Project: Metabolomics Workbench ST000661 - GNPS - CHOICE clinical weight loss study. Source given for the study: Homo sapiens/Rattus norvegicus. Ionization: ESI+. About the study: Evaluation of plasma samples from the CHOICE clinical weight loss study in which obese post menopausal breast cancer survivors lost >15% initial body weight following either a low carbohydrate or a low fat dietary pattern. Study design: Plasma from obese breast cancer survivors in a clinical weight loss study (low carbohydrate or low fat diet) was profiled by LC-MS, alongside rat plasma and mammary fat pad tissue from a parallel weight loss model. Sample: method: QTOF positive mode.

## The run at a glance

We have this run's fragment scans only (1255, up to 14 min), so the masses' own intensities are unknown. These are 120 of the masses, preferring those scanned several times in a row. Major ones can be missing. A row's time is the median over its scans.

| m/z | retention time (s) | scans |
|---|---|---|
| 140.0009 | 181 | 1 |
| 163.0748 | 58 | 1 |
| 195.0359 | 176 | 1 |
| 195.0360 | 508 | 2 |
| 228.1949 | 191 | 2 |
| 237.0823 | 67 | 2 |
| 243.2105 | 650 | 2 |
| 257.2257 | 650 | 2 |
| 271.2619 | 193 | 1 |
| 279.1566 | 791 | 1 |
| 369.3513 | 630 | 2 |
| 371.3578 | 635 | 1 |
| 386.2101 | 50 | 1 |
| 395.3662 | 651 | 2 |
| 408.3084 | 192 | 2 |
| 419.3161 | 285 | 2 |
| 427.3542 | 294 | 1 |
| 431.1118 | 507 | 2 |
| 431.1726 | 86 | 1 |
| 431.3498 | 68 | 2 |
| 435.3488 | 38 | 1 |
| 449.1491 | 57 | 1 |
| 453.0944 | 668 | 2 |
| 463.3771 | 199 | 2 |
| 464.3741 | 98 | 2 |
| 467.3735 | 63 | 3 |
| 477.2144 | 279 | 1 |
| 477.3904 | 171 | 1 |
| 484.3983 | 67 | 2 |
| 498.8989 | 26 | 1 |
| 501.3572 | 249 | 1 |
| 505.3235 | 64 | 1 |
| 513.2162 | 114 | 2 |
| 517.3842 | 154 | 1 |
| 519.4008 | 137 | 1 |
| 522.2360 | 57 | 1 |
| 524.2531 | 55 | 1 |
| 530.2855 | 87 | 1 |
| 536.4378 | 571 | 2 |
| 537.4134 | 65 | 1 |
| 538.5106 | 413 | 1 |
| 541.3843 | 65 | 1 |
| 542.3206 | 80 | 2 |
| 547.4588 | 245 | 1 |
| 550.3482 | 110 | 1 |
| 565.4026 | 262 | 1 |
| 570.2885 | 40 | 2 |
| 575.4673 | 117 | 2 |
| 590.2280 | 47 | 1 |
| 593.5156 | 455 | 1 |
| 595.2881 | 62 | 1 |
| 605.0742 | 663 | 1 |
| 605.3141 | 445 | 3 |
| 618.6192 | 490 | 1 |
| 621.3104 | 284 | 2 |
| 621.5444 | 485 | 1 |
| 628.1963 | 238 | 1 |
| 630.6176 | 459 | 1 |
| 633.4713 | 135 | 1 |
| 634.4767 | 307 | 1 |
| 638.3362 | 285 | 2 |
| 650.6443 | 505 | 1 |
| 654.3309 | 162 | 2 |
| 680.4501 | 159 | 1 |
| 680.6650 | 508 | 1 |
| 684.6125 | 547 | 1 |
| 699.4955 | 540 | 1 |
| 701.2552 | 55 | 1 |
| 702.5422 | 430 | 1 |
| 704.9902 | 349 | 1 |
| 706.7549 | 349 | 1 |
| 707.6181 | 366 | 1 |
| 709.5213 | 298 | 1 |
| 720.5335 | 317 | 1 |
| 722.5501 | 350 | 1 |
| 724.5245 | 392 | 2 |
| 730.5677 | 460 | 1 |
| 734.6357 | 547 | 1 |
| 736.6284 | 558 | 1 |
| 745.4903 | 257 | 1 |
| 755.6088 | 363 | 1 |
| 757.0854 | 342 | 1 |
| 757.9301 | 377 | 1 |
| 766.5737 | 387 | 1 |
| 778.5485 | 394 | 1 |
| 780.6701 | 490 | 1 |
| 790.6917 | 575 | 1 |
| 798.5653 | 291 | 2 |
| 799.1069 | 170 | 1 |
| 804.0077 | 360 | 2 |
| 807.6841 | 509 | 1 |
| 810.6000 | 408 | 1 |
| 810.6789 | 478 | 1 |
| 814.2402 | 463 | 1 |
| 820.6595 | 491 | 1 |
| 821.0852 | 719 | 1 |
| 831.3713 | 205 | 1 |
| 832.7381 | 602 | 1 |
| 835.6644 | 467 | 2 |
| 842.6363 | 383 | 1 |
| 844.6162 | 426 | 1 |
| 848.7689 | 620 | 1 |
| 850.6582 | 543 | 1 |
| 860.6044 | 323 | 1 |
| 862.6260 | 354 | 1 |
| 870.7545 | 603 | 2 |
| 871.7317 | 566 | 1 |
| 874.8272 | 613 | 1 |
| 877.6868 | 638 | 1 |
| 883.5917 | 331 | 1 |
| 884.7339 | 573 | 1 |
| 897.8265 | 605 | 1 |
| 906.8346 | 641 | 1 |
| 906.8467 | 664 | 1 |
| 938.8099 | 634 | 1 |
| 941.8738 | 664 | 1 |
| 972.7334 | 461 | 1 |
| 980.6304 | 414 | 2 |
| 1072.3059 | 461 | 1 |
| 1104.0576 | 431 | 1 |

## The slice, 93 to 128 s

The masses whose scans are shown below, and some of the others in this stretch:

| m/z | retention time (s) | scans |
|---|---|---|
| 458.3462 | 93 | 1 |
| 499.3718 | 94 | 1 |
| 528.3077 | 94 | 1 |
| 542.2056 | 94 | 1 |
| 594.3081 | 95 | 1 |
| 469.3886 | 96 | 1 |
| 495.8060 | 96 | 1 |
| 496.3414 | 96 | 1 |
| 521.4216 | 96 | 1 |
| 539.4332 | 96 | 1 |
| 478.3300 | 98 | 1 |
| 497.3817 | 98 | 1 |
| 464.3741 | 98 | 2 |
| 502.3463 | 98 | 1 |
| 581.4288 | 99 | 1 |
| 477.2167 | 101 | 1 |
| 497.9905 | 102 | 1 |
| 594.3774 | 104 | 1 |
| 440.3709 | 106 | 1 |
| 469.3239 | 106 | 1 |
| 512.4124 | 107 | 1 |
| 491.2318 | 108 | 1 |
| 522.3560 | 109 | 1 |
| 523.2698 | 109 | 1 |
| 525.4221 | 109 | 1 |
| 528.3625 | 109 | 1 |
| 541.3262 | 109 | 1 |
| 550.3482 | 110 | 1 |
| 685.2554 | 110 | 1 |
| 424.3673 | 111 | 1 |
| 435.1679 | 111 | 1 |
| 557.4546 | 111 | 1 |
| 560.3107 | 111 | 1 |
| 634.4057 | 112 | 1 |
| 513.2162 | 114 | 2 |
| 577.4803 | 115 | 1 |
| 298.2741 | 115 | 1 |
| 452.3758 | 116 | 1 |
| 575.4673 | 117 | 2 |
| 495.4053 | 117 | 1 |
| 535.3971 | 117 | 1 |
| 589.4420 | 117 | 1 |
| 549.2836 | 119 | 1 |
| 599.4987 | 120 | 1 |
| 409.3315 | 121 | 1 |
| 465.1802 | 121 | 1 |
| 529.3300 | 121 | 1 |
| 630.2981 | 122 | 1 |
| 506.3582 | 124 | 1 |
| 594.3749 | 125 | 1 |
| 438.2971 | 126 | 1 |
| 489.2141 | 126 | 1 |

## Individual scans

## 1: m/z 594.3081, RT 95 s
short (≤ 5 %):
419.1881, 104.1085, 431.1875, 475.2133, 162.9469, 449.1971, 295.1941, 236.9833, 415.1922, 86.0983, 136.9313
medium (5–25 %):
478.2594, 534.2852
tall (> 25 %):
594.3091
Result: Candidate ion formulas, none certain: C29H49NNaO8S+, score 0.13.

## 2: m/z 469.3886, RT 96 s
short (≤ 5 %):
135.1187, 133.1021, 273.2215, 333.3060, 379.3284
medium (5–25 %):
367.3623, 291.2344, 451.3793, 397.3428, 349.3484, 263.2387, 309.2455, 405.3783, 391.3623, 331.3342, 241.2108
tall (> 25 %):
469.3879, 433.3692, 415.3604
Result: Neutral losses: H2O to 451.3793, 2 H2O to 433.3692.

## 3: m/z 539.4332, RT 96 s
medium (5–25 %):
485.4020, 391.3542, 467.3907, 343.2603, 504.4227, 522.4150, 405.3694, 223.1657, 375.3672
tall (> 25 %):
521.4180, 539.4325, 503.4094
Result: Ion formula probably C32H59O6+. A better scan would help confirm this.

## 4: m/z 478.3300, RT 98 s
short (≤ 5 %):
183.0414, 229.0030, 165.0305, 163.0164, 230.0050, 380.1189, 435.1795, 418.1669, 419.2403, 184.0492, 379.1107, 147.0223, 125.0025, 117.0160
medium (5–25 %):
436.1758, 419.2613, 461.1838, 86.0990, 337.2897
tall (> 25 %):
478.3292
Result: Ion formula probably C24H49NO6P+.

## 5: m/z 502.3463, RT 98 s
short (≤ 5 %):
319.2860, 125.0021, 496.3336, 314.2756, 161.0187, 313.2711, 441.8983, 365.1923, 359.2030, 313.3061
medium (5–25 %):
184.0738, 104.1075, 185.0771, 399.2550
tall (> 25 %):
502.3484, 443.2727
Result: Neutral losses: C3H9N to 443.2727. Small ions: 104.1075 C5H14NO+.

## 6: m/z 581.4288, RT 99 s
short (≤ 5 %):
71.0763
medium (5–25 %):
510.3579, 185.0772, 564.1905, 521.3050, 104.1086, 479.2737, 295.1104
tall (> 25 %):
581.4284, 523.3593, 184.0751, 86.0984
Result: Ion formula probably C29H62N2O7P+. A better scan would help confirm this.

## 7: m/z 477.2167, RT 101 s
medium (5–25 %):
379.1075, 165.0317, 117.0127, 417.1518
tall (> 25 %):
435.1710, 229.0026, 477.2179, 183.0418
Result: Ion formula probably C22H39O7P2+. Class: Benzene and substituted derivatives.
Peak assignments: 165.0317: C5H10O4P+ | 229.0026: C5H11O6P2+ | 379.1075: C15H25O7P2+ | 435.1710: C19H33O7P2+ | 477.2179: C22H39O7P2+ precursor

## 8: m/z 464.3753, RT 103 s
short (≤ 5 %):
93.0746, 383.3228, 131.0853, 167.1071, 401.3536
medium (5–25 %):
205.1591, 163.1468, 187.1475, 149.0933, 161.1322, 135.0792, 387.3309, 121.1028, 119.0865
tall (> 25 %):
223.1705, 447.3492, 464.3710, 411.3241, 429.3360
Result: C28H50NO4+; most likely C28H46O4 as [M+NH4]+. No structure assigned.
Peak assignments: 119.0865: C9H11+ | 131.0853: C10H11+ | 161.1322: C12H17+ | 167.1071: C10H15O2+ | 187.1475: C14H19+ | 205.1591: C14H21O+ | 223.1705: C14H23O2+ | 411.3241: C28H43O2+ | 429.3360: C28H45O3+ | 447.3492: C28H47O4+ | 464.3710: C28H50NO4+ precursor

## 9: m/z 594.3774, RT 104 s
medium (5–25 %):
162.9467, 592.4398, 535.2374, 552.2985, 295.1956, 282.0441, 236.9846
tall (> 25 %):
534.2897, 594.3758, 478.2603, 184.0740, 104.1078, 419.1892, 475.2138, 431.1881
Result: Composition C29H57NO9P+; not identified further.

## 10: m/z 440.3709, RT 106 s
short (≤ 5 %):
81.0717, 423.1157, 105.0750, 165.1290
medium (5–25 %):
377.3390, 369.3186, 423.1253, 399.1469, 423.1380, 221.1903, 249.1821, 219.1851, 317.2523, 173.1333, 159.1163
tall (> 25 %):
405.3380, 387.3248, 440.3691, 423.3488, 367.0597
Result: Candidate ion formulas, none certain: C26H50NO4+, score 0.27. Small ions: 173.1333 C13H17+, 159.1163 C12H15+.

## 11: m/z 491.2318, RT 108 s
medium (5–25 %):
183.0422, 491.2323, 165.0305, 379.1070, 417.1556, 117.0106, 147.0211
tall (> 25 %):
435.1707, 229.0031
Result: Ion formula probably C23H41O7P2+. Class: Benzene and substituted derivatives.
Peak assignments: 147.0211: C5H8O3P+ | 165.0305: C5H10O4P+ | 229.0031: C5H11O6P2+ | 379.1070: C15H25O7P2+ | 435.1707: C19H33O7P2+ | 491.2323: C23H41O7P2+ precursor

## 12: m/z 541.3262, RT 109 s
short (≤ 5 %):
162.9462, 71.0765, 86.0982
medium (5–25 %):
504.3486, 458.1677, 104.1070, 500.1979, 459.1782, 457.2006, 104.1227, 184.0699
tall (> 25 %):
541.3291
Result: Ion formula probably C27H51NaO7P+. Another ion of the same compound would help confirm this.

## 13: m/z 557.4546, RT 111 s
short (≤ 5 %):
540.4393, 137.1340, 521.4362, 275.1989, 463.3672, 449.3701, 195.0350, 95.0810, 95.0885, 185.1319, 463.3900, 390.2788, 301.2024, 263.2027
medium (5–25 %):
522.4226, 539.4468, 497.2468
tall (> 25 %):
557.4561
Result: Ion formula probably C36H61O4+. A better scan would help confirm this.

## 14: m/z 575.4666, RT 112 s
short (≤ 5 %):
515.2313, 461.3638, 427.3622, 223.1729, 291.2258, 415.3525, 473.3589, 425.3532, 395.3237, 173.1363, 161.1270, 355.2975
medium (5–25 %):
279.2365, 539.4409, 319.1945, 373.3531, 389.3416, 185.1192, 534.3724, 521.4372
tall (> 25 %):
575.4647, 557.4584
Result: Ion formula probably C36H63O5+.

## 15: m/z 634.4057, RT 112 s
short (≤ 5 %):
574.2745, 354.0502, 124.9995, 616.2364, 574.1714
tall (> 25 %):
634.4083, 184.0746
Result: Ion formula probably C32H61NO9P+. A better scan would help confirm this.

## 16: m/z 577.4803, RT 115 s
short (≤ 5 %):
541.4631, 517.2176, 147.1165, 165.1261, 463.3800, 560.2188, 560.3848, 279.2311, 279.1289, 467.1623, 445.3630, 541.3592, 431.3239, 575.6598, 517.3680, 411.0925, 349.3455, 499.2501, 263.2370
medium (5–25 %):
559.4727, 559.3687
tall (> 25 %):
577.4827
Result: Neutral losses: H2O to 559.4727. Small ions: 147.1165 C11H15+.

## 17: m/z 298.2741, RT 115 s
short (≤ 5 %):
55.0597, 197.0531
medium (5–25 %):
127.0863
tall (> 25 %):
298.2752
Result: Composition C18H36NO2+; not identified further.

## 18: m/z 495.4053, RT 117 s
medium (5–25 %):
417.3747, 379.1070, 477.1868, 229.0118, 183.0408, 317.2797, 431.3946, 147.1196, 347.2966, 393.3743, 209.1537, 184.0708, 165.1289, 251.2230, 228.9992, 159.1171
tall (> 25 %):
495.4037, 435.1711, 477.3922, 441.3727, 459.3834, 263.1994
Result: Ion formula probably C30H55O5+. A better scan would help confirm this.
Peak assignments: 159.1171: C12H15+ | 209.1537: C13H21O2+ | 393.3743: C26H49O2+ | 417.3747: C28H49O2+ | 441.3727: C30H49O2+ | 459.3834: C30H51O3+ | 477.3922: C30H53O4+ | 495.4037: C30H55O5+ precursor

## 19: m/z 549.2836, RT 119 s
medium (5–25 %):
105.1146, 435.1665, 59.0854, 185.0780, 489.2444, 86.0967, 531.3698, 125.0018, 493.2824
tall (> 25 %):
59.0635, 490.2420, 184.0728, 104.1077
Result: Small ions: 104.1077 C5H14NO+, 86.0967 C5H12N+, 59.0854 C4H11+. Possible markers: 104.1077 (choline).

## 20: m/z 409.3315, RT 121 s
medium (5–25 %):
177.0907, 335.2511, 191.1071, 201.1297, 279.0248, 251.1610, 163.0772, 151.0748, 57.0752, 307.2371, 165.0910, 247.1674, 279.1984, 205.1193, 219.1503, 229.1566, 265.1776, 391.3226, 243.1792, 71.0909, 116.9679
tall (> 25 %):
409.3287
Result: Neutral losses: H2O to 391.3226.

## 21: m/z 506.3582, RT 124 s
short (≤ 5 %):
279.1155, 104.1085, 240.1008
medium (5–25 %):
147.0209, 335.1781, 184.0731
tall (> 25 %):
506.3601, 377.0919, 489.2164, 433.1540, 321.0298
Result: Ion formula probably C26H53NO6P+. Some main peaks are unassigned, so the spectrum may be mixed.

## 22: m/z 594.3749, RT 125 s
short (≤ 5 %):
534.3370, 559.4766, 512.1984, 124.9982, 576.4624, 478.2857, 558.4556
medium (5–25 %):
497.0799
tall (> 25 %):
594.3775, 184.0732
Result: C29H57NO9P+; most likely C29H56NO9P as [M+H]+. No structure assigned.
Peak assignments: 184.0732: C5H15NO4P+ | 594.3775: C29H57NO9P+ precursor

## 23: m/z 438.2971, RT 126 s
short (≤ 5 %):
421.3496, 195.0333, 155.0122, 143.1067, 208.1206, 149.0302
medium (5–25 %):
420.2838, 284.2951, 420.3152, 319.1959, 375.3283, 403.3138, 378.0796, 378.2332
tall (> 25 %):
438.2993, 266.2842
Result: Ion formula probably C21H45NO6P+. A better scan would help confirm this.

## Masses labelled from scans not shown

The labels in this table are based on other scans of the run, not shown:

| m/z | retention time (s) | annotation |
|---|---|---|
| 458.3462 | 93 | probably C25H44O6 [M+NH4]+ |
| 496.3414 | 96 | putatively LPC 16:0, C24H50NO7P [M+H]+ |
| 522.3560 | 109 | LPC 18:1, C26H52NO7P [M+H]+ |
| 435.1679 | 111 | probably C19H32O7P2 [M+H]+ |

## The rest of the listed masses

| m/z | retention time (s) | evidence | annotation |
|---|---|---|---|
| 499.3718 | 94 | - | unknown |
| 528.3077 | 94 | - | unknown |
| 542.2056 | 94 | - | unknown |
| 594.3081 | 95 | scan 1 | unknown |
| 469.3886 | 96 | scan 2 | unknown |
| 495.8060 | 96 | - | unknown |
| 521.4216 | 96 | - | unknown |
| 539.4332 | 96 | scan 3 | tentatively C32H59O6+ |
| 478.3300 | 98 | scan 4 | tentatively C24H49NO6P+ |
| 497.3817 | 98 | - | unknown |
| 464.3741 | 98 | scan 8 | probably C28H46O4 [M+NH4]+ |
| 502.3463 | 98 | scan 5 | unknown |
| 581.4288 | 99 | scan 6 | tentatively C29H62N2O7P+ |
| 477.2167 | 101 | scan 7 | tentatively C22H39O7P2+ |
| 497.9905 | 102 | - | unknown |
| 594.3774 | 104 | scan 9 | probably C29H57NO9P+ |
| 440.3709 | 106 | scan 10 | unknown |
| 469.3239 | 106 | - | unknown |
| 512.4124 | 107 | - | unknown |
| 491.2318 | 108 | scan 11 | tentatively C23H41O7P2+ |
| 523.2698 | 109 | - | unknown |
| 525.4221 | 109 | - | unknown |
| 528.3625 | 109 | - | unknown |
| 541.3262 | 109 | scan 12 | tentatively C27H51NaO7P+ |
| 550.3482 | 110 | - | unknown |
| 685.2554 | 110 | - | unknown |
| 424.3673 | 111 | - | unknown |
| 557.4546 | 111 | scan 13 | tentatively C36H61O4+ |
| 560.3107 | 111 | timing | probably [M+K]+ of the molecule that gives 522.3560 (LPC 18:1) |
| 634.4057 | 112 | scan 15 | tentatively C32H61NO9P+ |
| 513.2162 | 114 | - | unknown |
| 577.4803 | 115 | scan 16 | unknown |
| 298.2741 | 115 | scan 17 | probably C18H36NO2+ |
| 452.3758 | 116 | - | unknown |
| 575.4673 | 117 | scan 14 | tentatively C36H63O5+ |
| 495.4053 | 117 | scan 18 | tentatively C30H55O5+ |
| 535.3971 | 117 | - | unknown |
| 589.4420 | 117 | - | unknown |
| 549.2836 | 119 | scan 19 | unknown |
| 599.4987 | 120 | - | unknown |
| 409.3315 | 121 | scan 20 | unknown |
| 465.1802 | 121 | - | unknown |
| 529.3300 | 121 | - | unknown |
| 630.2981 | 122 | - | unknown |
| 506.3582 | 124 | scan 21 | tentatively C26H53NO6P+ (the spectrum may be mixed) |
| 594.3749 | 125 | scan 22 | probably C29H56NO9P [M+H]+ |
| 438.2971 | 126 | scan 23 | tentatively C21H45NO6P+ |
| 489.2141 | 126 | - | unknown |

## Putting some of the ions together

- At 109 s, 2 masses probably come from one molecule, LPC 18:1 (C26H52NO7P): 522.3560 [M+H]+ and 560.3107 [M+K]+.